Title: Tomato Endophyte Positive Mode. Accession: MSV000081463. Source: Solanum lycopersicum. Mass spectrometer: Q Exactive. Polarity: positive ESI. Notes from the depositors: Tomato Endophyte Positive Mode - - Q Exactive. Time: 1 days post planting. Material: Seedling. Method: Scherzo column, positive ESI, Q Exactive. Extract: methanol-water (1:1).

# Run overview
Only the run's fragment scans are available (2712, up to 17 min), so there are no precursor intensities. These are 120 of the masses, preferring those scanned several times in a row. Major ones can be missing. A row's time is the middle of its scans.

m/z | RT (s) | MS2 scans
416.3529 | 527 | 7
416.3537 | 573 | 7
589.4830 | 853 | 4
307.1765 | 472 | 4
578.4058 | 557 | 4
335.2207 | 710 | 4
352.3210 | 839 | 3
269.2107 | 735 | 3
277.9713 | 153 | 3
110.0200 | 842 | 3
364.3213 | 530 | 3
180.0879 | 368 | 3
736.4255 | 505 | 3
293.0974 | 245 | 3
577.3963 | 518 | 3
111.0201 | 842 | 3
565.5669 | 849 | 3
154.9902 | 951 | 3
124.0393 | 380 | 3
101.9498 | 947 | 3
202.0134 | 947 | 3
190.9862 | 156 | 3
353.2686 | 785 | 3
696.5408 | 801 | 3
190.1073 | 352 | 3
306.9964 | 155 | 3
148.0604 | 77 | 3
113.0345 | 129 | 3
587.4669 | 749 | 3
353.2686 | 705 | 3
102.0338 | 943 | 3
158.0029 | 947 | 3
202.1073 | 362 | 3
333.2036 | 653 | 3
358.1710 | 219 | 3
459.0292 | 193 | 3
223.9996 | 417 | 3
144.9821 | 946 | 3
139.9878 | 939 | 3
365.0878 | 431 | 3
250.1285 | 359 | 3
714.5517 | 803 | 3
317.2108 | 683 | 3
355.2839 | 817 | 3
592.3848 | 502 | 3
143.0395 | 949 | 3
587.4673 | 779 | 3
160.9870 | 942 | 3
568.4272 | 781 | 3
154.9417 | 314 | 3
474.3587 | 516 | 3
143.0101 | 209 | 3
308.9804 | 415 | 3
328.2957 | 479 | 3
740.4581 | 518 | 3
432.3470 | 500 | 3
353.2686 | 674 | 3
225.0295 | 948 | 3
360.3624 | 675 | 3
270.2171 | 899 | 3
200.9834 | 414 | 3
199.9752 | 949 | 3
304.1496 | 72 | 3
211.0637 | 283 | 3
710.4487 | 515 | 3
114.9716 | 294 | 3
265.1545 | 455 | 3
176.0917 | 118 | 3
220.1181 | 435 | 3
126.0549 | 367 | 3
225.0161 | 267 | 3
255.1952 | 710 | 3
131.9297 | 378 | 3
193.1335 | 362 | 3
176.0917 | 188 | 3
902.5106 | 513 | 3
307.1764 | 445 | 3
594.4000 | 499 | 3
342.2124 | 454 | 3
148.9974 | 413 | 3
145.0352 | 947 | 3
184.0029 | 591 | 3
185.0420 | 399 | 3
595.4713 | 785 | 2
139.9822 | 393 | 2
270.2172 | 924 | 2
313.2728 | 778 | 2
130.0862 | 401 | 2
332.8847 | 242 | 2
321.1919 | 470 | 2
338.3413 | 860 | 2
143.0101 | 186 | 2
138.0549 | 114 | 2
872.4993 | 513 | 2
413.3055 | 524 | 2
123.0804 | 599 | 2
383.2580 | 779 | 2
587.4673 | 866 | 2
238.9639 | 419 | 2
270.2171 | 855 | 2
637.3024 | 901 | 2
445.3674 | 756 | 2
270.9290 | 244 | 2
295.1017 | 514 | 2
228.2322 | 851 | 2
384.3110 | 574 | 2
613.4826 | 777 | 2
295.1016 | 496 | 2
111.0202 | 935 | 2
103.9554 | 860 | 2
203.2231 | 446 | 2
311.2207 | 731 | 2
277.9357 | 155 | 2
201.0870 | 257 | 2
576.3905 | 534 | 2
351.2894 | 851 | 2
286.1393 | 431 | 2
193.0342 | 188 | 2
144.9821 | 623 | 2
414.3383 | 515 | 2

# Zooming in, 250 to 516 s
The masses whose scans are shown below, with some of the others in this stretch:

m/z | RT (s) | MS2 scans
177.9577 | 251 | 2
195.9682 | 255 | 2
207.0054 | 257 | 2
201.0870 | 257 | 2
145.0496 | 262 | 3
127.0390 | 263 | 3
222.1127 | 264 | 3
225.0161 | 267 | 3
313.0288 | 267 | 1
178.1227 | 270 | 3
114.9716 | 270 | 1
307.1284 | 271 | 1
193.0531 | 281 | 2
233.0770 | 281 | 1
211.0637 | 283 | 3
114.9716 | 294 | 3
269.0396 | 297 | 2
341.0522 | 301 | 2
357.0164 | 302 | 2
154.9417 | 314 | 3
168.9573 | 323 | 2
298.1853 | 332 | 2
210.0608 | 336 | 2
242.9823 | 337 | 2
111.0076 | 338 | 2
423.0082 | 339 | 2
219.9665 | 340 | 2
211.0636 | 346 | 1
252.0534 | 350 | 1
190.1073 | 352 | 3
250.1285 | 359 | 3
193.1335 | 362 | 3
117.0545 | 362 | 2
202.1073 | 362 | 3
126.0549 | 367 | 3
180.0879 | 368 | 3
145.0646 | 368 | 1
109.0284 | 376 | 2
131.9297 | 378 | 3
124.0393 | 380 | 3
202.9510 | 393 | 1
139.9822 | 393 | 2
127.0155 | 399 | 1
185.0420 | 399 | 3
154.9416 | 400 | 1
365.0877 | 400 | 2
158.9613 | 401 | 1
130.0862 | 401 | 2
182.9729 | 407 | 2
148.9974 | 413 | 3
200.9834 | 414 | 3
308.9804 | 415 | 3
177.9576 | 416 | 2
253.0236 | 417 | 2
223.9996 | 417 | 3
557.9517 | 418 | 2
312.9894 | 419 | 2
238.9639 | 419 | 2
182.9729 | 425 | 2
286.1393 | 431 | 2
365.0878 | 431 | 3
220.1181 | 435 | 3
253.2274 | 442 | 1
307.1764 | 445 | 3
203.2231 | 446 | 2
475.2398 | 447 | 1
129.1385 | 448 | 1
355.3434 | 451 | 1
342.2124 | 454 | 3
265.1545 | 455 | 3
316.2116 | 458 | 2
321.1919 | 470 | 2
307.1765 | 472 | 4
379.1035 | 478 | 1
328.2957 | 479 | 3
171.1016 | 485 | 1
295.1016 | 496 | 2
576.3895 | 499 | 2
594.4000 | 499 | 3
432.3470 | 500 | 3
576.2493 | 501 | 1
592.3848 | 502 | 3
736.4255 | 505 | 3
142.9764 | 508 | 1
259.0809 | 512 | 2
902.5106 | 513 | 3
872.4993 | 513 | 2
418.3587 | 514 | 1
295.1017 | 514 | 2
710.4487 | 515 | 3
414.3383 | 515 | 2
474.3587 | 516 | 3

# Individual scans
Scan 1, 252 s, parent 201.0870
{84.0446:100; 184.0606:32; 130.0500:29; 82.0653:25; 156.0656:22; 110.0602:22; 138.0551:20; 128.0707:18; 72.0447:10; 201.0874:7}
Composition C8H13N2O4+; not identified further. Likely class: Carboxylic acids and derivatives.
Peaks:
- 72.0447 = C3H6NO+
- 82.0653 = C5H8N+
- 84.0446 = C4H6NO+
- 110.0602 = C6H8NO+
- 128.0707 = C6H10NO2+
- 130.0500 = C5H8NO3+
- 138.0551 = C7H8NO2+
- 156.0656 = C7H10NO3+
- 184.0606 = C8H10NO4+
- 201.0874 = C8H13N2O4+ (precursor)

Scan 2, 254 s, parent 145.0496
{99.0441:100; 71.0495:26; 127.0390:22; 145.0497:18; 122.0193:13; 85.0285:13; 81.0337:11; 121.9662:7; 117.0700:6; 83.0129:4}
Composition C6H9O4+; not identified further.
Peaks:
- 71.0495 = C4H7O+
- 81.0337 = C5H5O+
- 85.0285 = C4H5O2+
- 99.0441 = C5H7O2+
- 127.0390 = C6H7O3+
- 145.0497 = C6H9O4+ (precursor)

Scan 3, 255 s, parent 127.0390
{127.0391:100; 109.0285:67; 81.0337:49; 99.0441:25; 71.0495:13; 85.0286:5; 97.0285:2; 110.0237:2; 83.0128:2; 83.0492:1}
Composition C6H7O3+; not identified further.
Peaks:
- 71.0495 = C4H7O+
- 81.0337 = C5H5O+
- 85.0286 = C4H5O2+
- 99.0441 = C5H7O2+
- 109.0285 = C6H5O2+
- 127.0391 = C6H7O3+ (precursor)

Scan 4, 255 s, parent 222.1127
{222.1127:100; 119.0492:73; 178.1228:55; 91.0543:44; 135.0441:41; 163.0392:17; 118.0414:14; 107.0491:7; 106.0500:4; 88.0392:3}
Composition C12H16NO3+; not identified further.
Peaks:
- 91.0543 = C7H7+
- 106.0500 = C3H8NO3+
- 107.0491 = C7H7O+
- 118.0414 = C8H6O+•
- 119.0492 = C8H7O+
- 135.0441 = C8H7O2+
- 163.0392 = C9H7O3+
- 178.1228 = C11H16NO+
- 222.1127 = C12H16NO3+ (precursor)

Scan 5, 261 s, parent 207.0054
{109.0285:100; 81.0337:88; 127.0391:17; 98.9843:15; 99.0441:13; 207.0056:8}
Composition C6H8O6P+; not identified further.
Peaks:
- 81.0337 = C5H5O+
- 98.9843 = H4O4P+
- 99.0441 = C5H7O2+
- 109.0285 = C6H5O2+
- 127.0391 = C6H7O3+
- 207.0056 = C6H8O6P+ (precursor)

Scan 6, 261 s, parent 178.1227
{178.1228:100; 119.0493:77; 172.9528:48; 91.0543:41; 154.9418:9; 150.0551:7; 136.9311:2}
Composition C11H16NO+; not identified further.
Candidates for C11H16NO [M]+, with the chance of each:
- (2-formylphenyl)methyl-trimethylazanium, C[N+](C)(C)Cc1ccccc1C=O: 0.25
- [(E)-2-(4-hydroxyphenyl)ethenyl]-trimethylazanium, C[N+](C)(C)C=Cc1ccc(O)cc1: 0.06
- trimethyl(phenacyl)azanium, C[N+](C)(C)CC(=O)c1ccccc1: 0.05
- trimethyl-(4-methylbenzoyl)azanium, Cc1ccc(C(=O)[N+](C)(C)C)cc1: 0.04
- none of these: 0.60
Peaks:
- 91.0543 = C7H7+
- 119.0493 = C8H7O+
- 178.1228 = C11H16NO+ (precursor)

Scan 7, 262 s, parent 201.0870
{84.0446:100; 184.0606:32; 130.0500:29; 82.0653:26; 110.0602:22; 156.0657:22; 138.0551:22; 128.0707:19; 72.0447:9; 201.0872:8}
Composition C8H13N2O4+; not identified further. Likely class: Carboxylic acids and derivatives.
Peaks:
- 72.0447 = C3H6NO+
- 82.0653 = C5H8N+
- 84.0446 = C4H6NO+
- 110.0602 = C6H8NO+
- 128.0707 = C6H10NO2+
- 130.0500 = C5H8NO3+
- 138.0551 = C7H8NO2+
- 156.0657 = C7H10NO3+
- 184.0606 = C8H10NO4+
- 201.0872 = C8H13N2O4+ (precursor)

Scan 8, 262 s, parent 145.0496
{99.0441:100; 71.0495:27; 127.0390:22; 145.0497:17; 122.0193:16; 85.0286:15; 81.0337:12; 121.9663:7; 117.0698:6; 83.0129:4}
Composition C6H9O4+; not identified further.
Peaks:
- 71.0495 = C4H7O+
- 81.0337 = C5H5O+
- 85.0286 = C4H5O2+
- 99.0441 = C5H7O2+
- 127.0390 = C6H7O3+
- 145.0497 = C6H9O4+ (precursor)

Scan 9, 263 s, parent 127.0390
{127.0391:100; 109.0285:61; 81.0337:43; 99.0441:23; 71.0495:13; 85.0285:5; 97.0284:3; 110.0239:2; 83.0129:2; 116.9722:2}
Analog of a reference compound (Cc1cc(O)c(C)o1); mass difference +13.9793, +O -H2. So [M+H]+ of C6H6O3. Reads as CH2 oxidized to a carbonyl. The scaffold is a hypothesis.
Peaks:
- 71.0495 = C4H7O+
- 81.0337 = C5H5O+
- 83.0129 = C4H3O2+
- 85.0285 = C4H5O2+
- 99.0441 = C5H7O2+
- 109.0285 = C6H5O2+
- 127.0391 = C6H7O3+ (precursor)

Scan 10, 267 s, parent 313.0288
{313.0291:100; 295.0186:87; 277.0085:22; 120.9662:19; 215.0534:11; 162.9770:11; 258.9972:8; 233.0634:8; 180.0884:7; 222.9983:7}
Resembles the [M+Na]+ spectrum of Glucose 6-phosphate (O=CC(O)C(O)C(O)C(O)COP(=O)(O)O, m/z 283.0189); the precursor differs by +CH2O. Formula C7H15O10P, [M+Na]+. Treat the relationship as a lead only.
Peaks:
- 162.9770 = C2H5NaO5P+
- 215.0534 = C7H12NaO6+
- 222.9983 = C4H9NaO7P+
- 233.0634 = C7H14NaO7+
- 295.0186 = C7H13NaO9P+
- 313.0291 = C7H15NaO10P+ (precursor)

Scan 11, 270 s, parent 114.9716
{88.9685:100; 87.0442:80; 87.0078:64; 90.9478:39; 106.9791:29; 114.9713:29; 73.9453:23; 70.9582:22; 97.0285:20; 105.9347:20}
Reads as inorganic or metal-containing ion.

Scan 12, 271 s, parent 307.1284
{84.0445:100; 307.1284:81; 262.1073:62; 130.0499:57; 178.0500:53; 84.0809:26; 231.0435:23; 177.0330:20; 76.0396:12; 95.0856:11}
Precursor loses CH3NO to 262.1073. Low-mass fragments fit 130.0499 C5H8NO3+, 95.0856 C7H11+, 84.0809 C5H10N+, 84.0445 C4H6NO+, 76.0396 C2H6NO2+. Possible markers: 84.0809 (lysine or pipecolate immonium), 84.0445 (glutamate or glutamine fragment). Ranked ion formulas (unconfirmed): C15H19N2O5+ 0.39.

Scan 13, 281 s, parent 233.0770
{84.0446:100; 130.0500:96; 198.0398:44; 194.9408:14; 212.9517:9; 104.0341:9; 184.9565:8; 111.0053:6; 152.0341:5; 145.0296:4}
C8H13N2O6+; most likely C8H12N2O6 as [M+H]+. No structure assigned. Likely class: Carboxylic acids and derivatives.
Candidates for C8H12N2O6 [M+H]+, with the chance of each:
- 5-amino-2-[(2-carboxyacetyl)amino]-5-oxopentanoic acid, NC(=O)CCC(NC(=O)CC(=O)O)C(=O)O (in silico): 0.19
- none of these: 0.81
Peaks:
- 84.0446 = C4H6NO+
- 104.0341 = C3H6NO3+
- 130.0500 = C5H8NO3+
- 152.0341 = C7H6NO3+
- 198.0398 = C8H8NO5+

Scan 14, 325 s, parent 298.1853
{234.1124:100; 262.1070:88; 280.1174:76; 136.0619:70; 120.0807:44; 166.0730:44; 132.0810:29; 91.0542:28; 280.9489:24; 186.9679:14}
Low-mass fragments fit 120.0807 C8H10N+, 91.0542 C7H7+. Possible markers: 120.0807 (phenylalanine immonium), 91.0542 (benzyl or tropylium).

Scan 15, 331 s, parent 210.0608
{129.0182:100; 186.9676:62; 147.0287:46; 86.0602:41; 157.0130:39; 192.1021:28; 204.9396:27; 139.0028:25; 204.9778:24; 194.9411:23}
Composition C6H12NO7+; not identified further.
Peaks:
- 129.0182 = C5H5O4+
- 147.0287 = C5H7O5+
- 157.0130 = C6H5O5+

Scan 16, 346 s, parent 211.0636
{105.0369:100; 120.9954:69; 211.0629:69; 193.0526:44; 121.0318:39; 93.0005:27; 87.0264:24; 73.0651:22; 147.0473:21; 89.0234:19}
C7H15O5S+; most likely C7H14O5S as [M+H]+. No structure assigned.
Peaks:
- 73.0651 = C4H9O+
- 87.0264 = C4H7S+
- 89.0234 = C3H5O3+
- 93.0005 = C2H5O2S+
- 105.0369 = C4H9OS+
- 120.9954 = C3H5O3S+
- 121.0318 = C4H9O2S+
- 147.0473 = C6H11O2S+
- 193.0526 = C7H13O4S+
- 211.0629 = C7H15O5S+ (precursor)

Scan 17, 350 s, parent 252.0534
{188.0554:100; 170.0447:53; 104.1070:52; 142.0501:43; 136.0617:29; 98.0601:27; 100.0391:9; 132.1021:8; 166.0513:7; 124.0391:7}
C8H14NO6S+; most likely C8H13NO6S as [M+H]+. No structure assigned.
Candidates for C8H13NO6S [M+H]+, with the chance of each:
- CS(=O)CCC(NC(=O)CC(=O)O)C(=O)O (in silico): 0.22
- none of these: 0.78
Peaks:
- 98.0601 = C5H8NO+
- 100.0391 = C4H6NO2+
- 104.1070 = C5H14NO+
- 124.0391 = C6H6NO2+
- 132.1021 = C6H14NO2+
- 142.0501 = C6H8NO3+
- 170.0447 = C7H8NO4+
- 188.0554 = C7H10NO5+

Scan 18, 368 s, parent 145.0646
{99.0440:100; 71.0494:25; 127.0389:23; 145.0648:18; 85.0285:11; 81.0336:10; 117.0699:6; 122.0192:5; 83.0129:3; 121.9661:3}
Composition C10H9O+; not identified further. This scan alone may not settle the call. Some main peaks are unassigned, so the spectrum may be mixed.

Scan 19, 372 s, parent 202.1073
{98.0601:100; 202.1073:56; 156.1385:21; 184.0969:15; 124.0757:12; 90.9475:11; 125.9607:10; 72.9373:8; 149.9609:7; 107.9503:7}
Composition C9H16NO4+; not identified further.
Peaks:
- 98.0601 = C5H8NO+
- 124.0757 = C7H10NO+
- 184.0969 = C9H14NO3+
- 202.1073 = C9H16NO4+ (precursor)

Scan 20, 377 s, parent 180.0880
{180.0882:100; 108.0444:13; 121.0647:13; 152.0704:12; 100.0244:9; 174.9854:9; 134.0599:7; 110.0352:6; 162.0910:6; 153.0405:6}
C7H10N5O+; most likely C7H9N5O as [M+H]+. No structure assigned.

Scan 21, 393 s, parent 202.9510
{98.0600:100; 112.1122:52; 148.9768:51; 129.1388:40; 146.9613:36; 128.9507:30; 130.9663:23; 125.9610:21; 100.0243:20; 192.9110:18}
Likely iron adduct ion: FeC4H5NO5+.

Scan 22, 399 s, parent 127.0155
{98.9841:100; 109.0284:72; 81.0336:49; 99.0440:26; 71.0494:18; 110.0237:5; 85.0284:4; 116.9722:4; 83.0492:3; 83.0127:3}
[M+H]+ of C2H7O4P, probably Ethyl dihydrogen phosphate, CCOP(=O)(O)O.

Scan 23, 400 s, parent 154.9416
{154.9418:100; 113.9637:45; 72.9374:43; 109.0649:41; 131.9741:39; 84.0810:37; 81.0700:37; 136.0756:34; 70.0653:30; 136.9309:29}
Precursor loses H2O to 136.9309.

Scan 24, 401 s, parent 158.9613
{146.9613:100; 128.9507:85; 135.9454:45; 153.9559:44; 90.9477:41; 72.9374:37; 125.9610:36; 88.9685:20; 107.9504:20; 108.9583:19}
Reads as salt cluster ion.

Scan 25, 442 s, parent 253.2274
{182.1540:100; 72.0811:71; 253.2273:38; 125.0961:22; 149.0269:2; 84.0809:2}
Composition C15H29N2O+; not identified further.
Peaks:
- 72.0811 = C4H10N+
- 125.0961 = C8H13O+
- 182.1540 = C11H20NO+
- 253.2273 = C15H29N2O+ (precursor)

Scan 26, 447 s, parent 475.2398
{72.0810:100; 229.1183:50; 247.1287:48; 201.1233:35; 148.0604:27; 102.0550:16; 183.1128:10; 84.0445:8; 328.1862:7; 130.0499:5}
C20H35N4O9+; most likely C20H34N4O9 as [M+H]+. No structure assigned. Likely class: Polypeptides.
Candidates for C20H34N4O9 [M+H]+, with the chance of each:
- CC(C)C(NC(=O)C(N)CCC(=O)O)C(=O)NC(C(=O)NC(CCC(=O)O)C(=O)O)C(C)C (in silico): 0.20
- none of these: 0.80
Peaks:
- 72.0810 = C4H10N+
- 84.0445 = C4H6NO+
- 102.0550 = C4H8NO2+
- 130.0499 = C5H8NO3+
- 148.0604 = C5H10NO4+
- 183.1128 = C9H15N2O2+
- 201.1233 = C9H17N2O3+
- 229.1183 = C10H17N2O4+
- 247.1287 = C10H19N2O5+
- 328.1862 = C15H26N3O5+

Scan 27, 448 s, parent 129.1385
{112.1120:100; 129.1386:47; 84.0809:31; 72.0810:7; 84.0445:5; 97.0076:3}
Composition C7H17N2+; not identified further. May be an in-source fragment.
Peaks:
- 72.0810 = C4H10N+
- 84.0809 = C5H10N+
- 112.1120 = C7H14N+
- 129.1386 = C7H17N2+ (precursor)

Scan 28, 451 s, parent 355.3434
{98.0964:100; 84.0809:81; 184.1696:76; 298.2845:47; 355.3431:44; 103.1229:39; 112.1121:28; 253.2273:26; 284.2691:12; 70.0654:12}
Best ion formula, uncertain: C20H43N4O+.
Peaks:
- 70.0654 = C4H8N+
- 84.0809 = C5H10N+
- 98.0964 = C6H12N+
- 103.1229 = C5H15N2+
- 112.1121 = C7H14N+
- 184.1696 = C11H22NO+
- 253.2273 = C15H29N2O+
- 284.2691 = C16H34N3O+
- 298.2845 = C17H36N3O+
- 355.3431 = C20H43N4O+ (precursor)

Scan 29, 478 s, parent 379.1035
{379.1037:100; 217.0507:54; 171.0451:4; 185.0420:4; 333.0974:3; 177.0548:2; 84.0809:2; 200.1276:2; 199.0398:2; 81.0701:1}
C13H24NaO9S+; most likely C13H24O9S as [M+Na]+. No structure assigned. This scan alone may not settle the call.
Peaks:
- 171.0451 = C6H12NaO2S+
- 177.0548 = C10H9O3+
- 217.0507 = C7H14NaO4S+
- 333.0974 = C12H22NaO7S+
- 379.1037 = C13H24NaO9S+ (precursor)

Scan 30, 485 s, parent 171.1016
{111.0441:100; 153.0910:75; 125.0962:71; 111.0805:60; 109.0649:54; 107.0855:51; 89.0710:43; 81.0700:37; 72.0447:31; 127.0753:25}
C9H15O3+; most likely C9H14O3 as [M+H]+. No structure assigned.
Peaks:
- 81.0700 = C6H9+
- 107.0855 = C8H11+
- 109.0649 = C7H9O+
- 111.0441 = C6H7O2+
- 111.0805 = C7H11O+
- 125.0962 = C8H13O+
- 127.0753 = C7H11O2+
- 153.0910 = C9H13O2+

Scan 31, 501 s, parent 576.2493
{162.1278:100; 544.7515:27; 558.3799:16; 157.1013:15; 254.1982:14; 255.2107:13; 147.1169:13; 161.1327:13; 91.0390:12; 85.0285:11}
Low-mass fragments fit 162.1278 C11H16N+, 161.1327 C12H17+, 157.1013 C12H13+, 147.1169 C11H15+, 91.0390 C3H7O3+, 85.0285 C4H5O2+.

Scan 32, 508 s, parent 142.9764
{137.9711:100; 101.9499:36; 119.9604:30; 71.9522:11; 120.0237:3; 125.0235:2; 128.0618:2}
Reads as inorganic or metal-containing ion.

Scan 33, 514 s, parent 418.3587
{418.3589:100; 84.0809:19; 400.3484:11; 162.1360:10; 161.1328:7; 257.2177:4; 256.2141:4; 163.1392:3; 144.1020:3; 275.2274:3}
Precursor loses H2O to 400.3484. Low-mass fragments fit 161.1328 C12H17+, 144.1020 C7H14NO2+, 84.0809 C5H10N+. Possible markers: 84.0809 (lysine or pipecolate immonium).

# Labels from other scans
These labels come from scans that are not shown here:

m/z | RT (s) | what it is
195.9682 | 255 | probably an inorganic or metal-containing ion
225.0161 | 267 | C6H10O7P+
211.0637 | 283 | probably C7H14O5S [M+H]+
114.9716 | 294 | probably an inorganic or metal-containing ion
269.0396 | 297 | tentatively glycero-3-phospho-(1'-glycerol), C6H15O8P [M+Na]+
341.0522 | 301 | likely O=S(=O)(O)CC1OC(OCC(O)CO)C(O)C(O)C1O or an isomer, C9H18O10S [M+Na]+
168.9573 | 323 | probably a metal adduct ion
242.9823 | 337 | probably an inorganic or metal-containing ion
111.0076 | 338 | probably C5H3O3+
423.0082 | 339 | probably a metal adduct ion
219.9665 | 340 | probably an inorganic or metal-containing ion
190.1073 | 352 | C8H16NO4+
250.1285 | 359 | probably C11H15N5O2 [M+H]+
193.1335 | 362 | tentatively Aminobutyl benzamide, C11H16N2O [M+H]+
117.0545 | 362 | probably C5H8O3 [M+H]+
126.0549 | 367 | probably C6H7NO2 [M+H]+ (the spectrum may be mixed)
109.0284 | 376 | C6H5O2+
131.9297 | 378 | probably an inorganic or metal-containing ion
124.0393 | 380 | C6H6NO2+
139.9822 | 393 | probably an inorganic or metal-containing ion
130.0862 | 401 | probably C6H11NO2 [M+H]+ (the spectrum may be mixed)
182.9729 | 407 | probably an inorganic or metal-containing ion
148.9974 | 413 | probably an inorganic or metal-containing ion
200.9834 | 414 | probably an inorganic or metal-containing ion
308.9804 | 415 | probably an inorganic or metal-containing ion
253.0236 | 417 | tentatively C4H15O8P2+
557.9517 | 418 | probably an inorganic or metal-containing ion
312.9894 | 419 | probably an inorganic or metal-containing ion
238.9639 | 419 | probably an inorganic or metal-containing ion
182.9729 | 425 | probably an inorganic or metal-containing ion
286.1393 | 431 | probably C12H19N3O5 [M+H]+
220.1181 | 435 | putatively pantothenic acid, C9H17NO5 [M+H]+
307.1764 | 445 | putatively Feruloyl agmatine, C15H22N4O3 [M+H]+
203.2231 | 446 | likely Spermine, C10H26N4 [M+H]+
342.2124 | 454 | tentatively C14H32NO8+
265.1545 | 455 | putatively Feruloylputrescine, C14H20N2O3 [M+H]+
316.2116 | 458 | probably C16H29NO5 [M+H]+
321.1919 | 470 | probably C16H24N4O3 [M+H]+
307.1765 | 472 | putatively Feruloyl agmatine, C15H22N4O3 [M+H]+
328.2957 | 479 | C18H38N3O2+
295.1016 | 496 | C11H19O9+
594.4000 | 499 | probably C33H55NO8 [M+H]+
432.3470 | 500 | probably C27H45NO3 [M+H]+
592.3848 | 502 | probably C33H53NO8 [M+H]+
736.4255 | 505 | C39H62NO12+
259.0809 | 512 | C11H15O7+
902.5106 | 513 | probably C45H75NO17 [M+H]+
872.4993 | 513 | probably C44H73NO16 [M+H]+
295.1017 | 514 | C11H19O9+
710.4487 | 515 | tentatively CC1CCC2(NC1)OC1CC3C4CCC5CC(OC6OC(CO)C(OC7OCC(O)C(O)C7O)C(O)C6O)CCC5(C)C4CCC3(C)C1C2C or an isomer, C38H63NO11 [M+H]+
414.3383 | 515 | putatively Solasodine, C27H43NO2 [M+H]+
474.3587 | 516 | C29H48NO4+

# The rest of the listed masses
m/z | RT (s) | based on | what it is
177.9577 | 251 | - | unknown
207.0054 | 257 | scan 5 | C6H8O6P+
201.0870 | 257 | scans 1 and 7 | C8H13N2O4+
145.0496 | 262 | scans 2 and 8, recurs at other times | C6H9O4+ (perhaps background, or a peak's tail)
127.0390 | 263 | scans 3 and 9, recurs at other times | probably C6H6O3 [M+H]+ (perhaps background, or a peak's tail)
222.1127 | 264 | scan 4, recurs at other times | C12H16NO3+ (perhaps background, or a peak's tail)
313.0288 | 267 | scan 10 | probably C7H15O10P [M+Na]+
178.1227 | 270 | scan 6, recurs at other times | C11H16NO+ (perhaps background, or a peak's tail)
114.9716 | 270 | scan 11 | probably an inorganic or metal-containing ion
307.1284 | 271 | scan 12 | unknown
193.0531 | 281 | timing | probably [M+H-H2O]+ of the molecule that gives 211.0637 (C7H14O5S)
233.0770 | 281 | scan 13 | probably C8H12N2O6 [M+H]+
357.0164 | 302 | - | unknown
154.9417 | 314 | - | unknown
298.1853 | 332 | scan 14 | unknown
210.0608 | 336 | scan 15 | C6H12NO7+
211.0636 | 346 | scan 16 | probably C7H14O5S [M+H]+
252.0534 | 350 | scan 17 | probably C8H13NO6S [M+H]+
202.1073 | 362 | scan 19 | C9H16NO4+
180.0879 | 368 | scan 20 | probably C7H9N5O [M+H]+
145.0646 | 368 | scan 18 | probably C10H9O+ (the spectrum may be mixed)
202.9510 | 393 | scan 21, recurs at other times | probably an iron adduct ion (perhaps background, or a peak's tail)
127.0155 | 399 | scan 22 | likely Ethyl dihydrogen phosphate, C2H7O4P [M+H]+
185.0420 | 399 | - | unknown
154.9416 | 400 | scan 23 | unknown
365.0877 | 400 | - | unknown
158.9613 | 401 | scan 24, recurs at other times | probably a salt cluster ion (perhaps background, or a peak's tail)
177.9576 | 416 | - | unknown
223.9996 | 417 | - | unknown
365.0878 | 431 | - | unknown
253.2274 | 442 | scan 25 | C15H29N2O+
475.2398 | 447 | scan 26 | probably C20H34N4O9 [M+H]+
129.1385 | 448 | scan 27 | C7H17N2+
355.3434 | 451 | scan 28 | tentatively C20H43N4O+
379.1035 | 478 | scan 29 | probably C13H24O9S [M+Na]+
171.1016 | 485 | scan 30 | probably C9H14O3 [M+H]+
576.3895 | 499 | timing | probably [M+H-H2O]+ of the molecule that gives 594.4000 (C33H55NO8)
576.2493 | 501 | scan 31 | unknown
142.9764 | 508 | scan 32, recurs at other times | probably an inorganic or metal-containing ion (perhaps background, or a peak's tail)
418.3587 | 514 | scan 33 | unknown

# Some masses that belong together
- At 283 s, 2 masses probably come from one molecule, C7H14O5S: 211.0637 [M+H]+ and 193.0531 [M+H-H2O]+.
- At 499 s, 2 masses probably come from one molecule, C33H55NO8: 594.4000 [M+H]+ and 576.3895 [M+H-H2O]+.